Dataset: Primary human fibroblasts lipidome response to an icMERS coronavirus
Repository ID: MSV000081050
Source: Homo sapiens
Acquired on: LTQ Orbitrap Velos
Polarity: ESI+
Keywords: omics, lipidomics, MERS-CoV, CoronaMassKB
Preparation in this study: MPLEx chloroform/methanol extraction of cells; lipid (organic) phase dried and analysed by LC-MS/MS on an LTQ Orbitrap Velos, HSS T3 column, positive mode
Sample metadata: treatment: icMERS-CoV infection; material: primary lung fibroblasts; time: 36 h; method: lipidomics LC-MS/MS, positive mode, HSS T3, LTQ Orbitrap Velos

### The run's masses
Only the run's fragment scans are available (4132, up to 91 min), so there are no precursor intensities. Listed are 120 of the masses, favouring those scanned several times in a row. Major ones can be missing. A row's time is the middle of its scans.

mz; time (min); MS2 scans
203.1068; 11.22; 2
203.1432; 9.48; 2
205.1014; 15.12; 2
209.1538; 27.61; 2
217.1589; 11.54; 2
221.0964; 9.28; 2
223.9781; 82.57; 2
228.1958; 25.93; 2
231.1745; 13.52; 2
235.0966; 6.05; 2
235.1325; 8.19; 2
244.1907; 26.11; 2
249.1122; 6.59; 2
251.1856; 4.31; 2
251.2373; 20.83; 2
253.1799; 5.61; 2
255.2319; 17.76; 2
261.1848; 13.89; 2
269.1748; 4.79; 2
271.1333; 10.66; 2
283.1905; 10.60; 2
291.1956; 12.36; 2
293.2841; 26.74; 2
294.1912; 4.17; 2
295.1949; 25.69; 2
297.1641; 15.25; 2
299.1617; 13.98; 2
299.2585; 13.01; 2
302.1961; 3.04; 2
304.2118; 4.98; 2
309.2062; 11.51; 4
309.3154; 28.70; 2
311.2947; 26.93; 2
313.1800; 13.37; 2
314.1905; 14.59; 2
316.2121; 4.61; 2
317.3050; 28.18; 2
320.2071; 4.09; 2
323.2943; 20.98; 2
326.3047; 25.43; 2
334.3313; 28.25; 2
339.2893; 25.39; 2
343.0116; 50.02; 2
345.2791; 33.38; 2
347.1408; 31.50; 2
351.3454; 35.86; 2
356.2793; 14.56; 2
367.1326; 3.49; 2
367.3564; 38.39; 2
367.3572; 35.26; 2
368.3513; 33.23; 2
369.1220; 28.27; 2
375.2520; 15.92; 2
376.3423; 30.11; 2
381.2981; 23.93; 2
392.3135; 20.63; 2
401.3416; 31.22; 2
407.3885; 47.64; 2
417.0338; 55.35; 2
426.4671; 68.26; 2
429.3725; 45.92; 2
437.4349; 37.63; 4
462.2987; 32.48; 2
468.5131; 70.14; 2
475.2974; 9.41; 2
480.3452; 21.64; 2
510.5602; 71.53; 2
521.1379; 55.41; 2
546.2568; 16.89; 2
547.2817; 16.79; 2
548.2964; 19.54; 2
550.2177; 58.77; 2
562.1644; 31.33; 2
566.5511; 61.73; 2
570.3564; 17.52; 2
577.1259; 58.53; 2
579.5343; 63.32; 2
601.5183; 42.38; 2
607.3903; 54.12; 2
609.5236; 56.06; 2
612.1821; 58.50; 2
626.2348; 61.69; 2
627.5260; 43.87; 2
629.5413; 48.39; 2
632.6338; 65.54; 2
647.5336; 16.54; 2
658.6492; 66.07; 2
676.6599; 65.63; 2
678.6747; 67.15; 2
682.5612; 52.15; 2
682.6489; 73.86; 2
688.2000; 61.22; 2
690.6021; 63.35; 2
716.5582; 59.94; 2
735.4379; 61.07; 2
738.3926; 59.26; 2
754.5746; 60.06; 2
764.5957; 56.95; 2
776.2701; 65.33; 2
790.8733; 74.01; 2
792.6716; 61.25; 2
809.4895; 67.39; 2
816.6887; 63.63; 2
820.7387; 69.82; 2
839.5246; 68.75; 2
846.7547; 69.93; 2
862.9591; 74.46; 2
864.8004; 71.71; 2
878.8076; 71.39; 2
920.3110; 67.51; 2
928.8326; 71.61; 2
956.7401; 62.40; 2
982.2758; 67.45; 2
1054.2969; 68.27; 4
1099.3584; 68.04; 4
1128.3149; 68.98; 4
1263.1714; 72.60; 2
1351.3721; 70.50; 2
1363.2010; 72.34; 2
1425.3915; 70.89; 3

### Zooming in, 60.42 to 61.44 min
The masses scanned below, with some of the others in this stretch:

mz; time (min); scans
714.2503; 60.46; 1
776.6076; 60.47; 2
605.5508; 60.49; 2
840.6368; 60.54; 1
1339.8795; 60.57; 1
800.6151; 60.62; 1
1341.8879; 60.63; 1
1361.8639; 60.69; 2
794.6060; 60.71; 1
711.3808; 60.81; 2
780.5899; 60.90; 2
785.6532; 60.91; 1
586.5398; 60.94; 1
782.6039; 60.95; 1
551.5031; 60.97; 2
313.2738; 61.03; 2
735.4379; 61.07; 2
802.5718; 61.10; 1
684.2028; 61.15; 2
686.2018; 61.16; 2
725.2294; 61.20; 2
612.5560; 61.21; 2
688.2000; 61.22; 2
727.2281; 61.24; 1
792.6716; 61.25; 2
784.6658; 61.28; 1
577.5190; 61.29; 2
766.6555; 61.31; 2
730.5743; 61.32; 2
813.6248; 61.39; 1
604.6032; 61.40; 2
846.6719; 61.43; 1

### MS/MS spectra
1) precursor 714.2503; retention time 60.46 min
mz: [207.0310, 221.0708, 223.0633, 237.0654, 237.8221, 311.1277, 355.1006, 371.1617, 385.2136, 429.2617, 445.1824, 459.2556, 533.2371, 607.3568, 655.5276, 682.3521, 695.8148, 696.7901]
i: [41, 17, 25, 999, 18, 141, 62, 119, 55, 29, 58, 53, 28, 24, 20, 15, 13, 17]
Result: Candidate ion formulas, none certain: C34H40N3O14+ 0.10. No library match.

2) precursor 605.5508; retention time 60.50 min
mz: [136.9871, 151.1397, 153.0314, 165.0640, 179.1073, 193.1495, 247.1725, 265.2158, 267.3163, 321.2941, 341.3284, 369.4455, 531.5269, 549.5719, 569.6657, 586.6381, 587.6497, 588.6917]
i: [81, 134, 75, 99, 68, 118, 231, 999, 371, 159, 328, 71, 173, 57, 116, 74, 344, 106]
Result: Best ion formula, uncertain: C39H73O4+.

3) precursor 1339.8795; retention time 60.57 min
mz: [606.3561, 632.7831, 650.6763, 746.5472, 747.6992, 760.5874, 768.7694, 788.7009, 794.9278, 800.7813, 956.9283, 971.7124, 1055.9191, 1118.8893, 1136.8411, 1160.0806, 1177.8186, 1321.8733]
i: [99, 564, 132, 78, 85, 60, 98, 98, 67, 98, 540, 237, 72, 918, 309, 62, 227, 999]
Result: [M+H]+ of C68H126N2O23; a weak lead is CCCCCCCCCCCCCC=CC(O)C(COC1OC(CO)C(OC2OC(CO)C(OC3OC(CO)C(O)C(O)C3NC(C)=O)C(OC3OC(CO)C(O)C(O)C3O)C2O)C(O)C1O)NC(=O)CCCCCCCCCCCCCCCCCCCCCCC or something close to it. Another ion of the same compound would help confirm this. Estimated probability 0.50.
Assigned peaks: 1321.8733: C68H125N2O22+ loss of H2O; 1136.8411: C61H118NO17+; 971.7124: C53H99N2O13+

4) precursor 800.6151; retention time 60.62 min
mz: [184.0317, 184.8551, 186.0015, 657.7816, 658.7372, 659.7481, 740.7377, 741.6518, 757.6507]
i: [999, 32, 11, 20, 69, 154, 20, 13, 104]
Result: Best ion formula, uncertain: C45H87NO8P+. A better scan would help confirm this. Estimated probability 0.72.

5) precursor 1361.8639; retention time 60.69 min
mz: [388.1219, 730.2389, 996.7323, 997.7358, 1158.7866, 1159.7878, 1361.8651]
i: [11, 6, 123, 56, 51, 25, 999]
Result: Likely formula C68H126N2O23 ([M+Na]+, ion C68H126N2NaO23+). Estimated probability 0.85.
Assigned peaks: 1361.8651: C68H126N2NaO23+ (precursor); 388.1219: C14H23NNaO10+
Possible structures for C68H126N2O23 [M+Na]+ (probability): Gb4Cer d18:1/24:0, CCCCCCCCCCCCCC=CC(O)C(COC1OC(CO)C(OC2OC(CO)C(OC3OC(CO)C(O)C(OC4OC(CO)C(O)C(O)C4NC(C)=O)C3O)C(O)C2O)C(O)C1O)NC(=O)CCCCCCCCCCCCCCCCCCCCCCC (0.12); not listed (0.88)

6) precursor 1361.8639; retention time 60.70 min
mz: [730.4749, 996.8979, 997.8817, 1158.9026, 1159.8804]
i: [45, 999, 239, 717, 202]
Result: [M+Na]+ of C68H126N2O23; a weak lead is CCCCCCCCCCCCCC=CC(O)C(COC1OC(CO)C(OC2OC(CO)C(OC3OC(CO)C(O)C(O)C3NC(C)=O)C(OC3OC(CO)C(O)C(O)C3O)C2O)C(O)C1O)NC(=O)CCCCCCCCCCCCCCCCCCCCCCC or something close to it. A better scan would help confirm this. Estimated probability 0.51.

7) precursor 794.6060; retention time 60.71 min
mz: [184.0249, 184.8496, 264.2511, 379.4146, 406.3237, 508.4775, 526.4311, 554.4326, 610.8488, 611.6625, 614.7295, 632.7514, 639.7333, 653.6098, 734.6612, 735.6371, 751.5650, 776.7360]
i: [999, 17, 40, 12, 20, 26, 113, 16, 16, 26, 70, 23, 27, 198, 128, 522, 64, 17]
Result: Best ion formula, uncertain: C46H85NO7P+.

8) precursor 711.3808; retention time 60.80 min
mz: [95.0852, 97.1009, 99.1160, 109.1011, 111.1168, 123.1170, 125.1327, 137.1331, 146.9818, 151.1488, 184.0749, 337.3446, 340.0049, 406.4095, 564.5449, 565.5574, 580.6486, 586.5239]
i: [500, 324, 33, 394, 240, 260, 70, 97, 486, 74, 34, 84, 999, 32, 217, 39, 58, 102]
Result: By mass alone: 151.1488 C11H19+, 137.1331 C10H17+, 125.1327 C9H17+, 123.1170 C9H15+, 111.1168 C8H15+, 109.1011 C8H13+, 97.1009 C7H13+, 95.0852 C7H11+. No confident formula. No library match.

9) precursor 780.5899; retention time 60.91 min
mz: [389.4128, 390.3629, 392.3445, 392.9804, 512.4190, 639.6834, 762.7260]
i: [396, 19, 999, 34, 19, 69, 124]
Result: Best ion formula, uncertain: C45H83NO7P+. Estimated probability 0.74. Class: Glycerophospholipids.
Assigned peaks: 389.4128: C28H53+

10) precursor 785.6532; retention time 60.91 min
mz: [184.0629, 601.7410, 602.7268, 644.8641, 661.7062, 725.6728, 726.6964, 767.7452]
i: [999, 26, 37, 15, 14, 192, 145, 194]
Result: [M+H]+ of SM 40:2;O2, C45H89N2O6P. Estimated probability 0.93.
Assigned peaks: 184.0629: C11H8N2O+•

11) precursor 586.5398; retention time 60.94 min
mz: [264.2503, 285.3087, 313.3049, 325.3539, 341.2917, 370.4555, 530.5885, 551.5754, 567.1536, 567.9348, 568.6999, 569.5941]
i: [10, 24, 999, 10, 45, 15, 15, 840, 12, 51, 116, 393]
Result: Best ion formula, uncertain: C35H72NO5+. A better scan would help confirm this. Much of the strong signal is not assigned to this ion.

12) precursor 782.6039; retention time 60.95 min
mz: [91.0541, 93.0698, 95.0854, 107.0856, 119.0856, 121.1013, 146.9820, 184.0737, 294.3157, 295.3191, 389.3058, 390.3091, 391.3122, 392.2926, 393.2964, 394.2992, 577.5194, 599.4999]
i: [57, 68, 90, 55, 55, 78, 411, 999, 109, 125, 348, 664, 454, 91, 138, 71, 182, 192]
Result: By mass alone: 121.1013 C9H13+, 119.0856 C9H11+, 107.0856 C8H11+, 95.0854 C7H11+, 93.0698 C7H9+, 91.0541 C7H7+. No confident formula. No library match.

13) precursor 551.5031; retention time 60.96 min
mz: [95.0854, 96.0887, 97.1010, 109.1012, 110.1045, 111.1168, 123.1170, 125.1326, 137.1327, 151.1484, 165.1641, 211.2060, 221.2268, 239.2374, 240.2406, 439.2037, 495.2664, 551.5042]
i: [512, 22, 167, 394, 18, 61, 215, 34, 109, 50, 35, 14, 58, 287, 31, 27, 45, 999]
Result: The ion is C35H67O4+. Estimated probability 1.00. Class: Glycerolipids.
Assigned peaks: 551.5042: C35H67O4+ (precursor); 239.2374: C16H31O+; 221.2268: C16H29+; 165.1641: C12H21+; 151.1484: C11H19+; 137.1327: C10H17+; 125.1326: C9H17+; 123.1170: C9H15+; 111.1168: C8H15+; 109.1012: C8H13+; 97.1010: C7H13+; 95.0854: C7H11+

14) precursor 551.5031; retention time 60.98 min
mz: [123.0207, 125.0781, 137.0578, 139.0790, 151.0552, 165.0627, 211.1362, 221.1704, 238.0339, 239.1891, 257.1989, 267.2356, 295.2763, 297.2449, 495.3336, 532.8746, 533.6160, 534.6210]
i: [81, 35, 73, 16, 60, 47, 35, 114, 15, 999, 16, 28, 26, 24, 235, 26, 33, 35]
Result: The ion is C35H67O4+. A better scan would help confirm this.

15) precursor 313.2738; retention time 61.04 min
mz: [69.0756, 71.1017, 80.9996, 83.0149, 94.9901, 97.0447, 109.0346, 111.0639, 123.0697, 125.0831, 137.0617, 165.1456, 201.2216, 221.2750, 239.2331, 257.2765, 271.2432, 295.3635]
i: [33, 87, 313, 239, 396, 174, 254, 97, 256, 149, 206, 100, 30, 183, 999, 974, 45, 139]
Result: The ion is C19H37O3+. A better scan would help confirm this. Much of the strong signal is not assigned to this ion.

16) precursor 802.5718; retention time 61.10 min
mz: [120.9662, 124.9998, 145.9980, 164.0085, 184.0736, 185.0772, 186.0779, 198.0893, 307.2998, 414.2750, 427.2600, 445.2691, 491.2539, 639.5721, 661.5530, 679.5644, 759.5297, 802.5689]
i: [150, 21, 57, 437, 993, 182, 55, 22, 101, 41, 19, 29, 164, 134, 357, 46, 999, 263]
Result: Best ion formula, uncertain: C45H82NNaO7P+. Estimated probability 0.88. Class: Glycerophospholipids.
Assigned peaks: 802.5689: C45H82NNaO7P+ (precursor); 759.5297: C43H77NaO7P+ loss of C2H5N; 639.5721: C43H75O3+ loss of C2H7NNaO4P; 491.2539: C25H41NaO6P+; 307.2998: C21H39O+; 164.0085: C2H8NNaO4P+; 145.9980: C2H6NNaO3P+

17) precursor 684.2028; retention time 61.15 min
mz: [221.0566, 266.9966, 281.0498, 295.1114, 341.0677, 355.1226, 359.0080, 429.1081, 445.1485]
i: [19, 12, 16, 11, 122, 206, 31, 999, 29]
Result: Likely siloxane background ion. A better scan would help confirm this. Estimated probability 0.93.

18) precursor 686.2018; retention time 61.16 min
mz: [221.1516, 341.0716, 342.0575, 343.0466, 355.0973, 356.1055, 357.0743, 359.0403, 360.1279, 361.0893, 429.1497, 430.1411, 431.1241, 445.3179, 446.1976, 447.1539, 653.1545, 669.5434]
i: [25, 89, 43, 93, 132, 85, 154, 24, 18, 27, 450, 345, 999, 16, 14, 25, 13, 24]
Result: Likely siloxane background ion. A better scan would help confirm this. Estimated probability 0.93.

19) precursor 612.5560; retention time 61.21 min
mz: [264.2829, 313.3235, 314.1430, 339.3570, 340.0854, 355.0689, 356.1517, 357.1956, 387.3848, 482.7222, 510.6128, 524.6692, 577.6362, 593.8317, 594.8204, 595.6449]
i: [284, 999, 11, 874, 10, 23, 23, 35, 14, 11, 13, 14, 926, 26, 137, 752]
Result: Best ion formula, uncertain: C37H74NO5+. Much of the strong signal is not assigned to this ion.

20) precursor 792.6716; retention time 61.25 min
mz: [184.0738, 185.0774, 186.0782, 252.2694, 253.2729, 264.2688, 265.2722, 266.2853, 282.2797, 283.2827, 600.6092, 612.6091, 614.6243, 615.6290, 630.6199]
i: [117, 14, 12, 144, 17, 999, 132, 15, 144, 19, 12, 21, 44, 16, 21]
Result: A weak lead: HexCer 42:2;O2, C48H91NO8, [M+H-H2O]+. Estimated probability 0.70.
Assigned peaks: 614.6243: C42H80NO+ loss of C6H10O6; 282.2797: C18H36NO+; 264.2688: C18H34N+; 252.2694: C17H34N+

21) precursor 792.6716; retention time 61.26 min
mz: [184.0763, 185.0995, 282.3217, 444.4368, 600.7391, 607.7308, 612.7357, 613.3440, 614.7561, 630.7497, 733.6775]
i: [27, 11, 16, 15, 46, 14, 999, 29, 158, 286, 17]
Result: The ion is C48H90NO7+. A better scan would help confirm this. Much of the strong signal is not assigned to this ion.

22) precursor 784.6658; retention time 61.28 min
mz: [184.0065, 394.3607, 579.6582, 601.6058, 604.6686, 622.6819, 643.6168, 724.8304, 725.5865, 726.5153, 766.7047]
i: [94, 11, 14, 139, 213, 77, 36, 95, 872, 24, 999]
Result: The ion is C46H90NO8+. A better scan would help confirm this.

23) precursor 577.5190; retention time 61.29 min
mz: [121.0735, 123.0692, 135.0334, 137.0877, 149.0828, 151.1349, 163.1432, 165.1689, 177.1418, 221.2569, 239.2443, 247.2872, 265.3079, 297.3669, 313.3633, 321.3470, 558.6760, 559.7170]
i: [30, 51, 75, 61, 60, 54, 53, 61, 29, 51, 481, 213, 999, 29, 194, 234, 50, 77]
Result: The ion is C37H69O4+. A better scan would help confirm this. Much of the strong signal is not assigned to this ion.

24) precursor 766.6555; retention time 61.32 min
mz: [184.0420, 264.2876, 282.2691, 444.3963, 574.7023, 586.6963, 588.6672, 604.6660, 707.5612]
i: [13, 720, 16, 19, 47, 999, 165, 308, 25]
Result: The ion is C46H88NO7+. A better scan would help confirm this. Much of the strong signal is not assigned to this ion.

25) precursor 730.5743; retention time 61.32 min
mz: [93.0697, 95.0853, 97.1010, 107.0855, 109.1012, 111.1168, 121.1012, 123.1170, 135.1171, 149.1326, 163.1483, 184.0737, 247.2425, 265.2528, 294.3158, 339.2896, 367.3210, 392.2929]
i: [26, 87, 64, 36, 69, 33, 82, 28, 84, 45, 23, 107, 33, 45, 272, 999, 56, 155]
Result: The ion is C41H81NO7P+. Estimated probability 1.00. Class: Glycerophospholipids.
Assigned peaks: 392.2929: C20H43NO4P+; 367.3210: C23H43O3+; 339.2896: C21H39O3+; 294.3158: C20H40N+; 265.2528: C18H33O+; 184.0737: C5H15NO4P+; 149.1326: C11H17+; 135.1171: C10H15+; 121.1012: C9H13+; 109.1012: C8H13+; 97.1010: C7H13+; 95.0853: C7H11+

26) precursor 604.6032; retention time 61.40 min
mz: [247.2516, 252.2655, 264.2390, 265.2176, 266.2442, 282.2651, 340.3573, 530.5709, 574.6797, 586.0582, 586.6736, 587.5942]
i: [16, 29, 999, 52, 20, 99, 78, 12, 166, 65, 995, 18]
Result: Best ion formula, uncertain: C40H78NO2+. A better scan would help confirm this. Much of the strong signal is not assigned to this ion.

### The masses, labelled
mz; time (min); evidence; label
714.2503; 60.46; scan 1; unknown
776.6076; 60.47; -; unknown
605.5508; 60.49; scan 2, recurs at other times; tentatively C39H73O4+ (perhaps background, or a peak's tail)
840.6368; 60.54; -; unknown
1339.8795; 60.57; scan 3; tentatively CCCCCCCCCCCCCC=CC(O)C(COC1OC(CO)C(OC2OC(CO)C(OC3OC(CO)C(O)C(O)C3NC(C)=O)C(OC3OC(CO)C(O)C(O)C3O)C2O)C(O)C1O)NC(=O)CCCCCCCCCCCCCCCCCCCCCCC or an isomer, C68H126N2O23 [M+H]+
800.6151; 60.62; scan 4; tentatively C45H87NO8P+
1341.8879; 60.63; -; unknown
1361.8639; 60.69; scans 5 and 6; tentatively CCCCCCCCCCCCCC=CC(O)C(COC1OC(CO)C(OC2OC(CO)C(OC3OC(CO)C(O)C(O)C3NC(C)=O)C(OC3OC(CO)C(O)C(O)C3O)C2O)C(O)C1O)NC(=O)CCCCCCCCCCCCCCCCCCCCCCC or an isomer, C68H126N2O23 [M+Na]+
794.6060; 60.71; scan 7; tentatively C46H85NO7P+
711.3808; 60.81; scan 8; unknown
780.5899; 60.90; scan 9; tentatively C45H83NO7P+
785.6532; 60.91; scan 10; SM 40:2;O2, C45H89N2O6P [M+H]+
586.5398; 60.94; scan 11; tentatively C35H72NO5+ (the spectrum may be mixed)
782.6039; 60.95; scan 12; unknown
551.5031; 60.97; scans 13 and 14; C35H67O4+
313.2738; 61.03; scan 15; probably C19H37O3+ (the spectrum may be mixed)
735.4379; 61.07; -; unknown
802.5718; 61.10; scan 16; tentatively C45H82NNaO7P+
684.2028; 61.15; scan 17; probably a siloxane background ion
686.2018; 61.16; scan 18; probably a siloxane background ion
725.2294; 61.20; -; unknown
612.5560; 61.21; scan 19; tentatively C37H74NO5+ (the spectrum may be mixed)
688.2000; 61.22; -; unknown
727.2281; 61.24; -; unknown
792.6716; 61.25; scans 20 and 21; tentatively HexCer 42:2;O2, C48H91NO8 [M+H-H2O]+
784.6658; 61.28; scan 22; probably C46H90NO8+
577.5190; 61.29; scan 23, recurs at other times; probably C37H69O4+ (the spectrum may be mixed) (perhaps background, or a peak's tail)
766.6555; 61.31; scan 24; probably C46H88NO7+ (the spectrum may be mixed)
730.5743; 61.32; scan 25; C41H81NO7P+
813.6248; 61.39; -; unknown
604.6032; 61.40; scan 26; tentatively C40H78NO2+ (the spectrum may be mixed)
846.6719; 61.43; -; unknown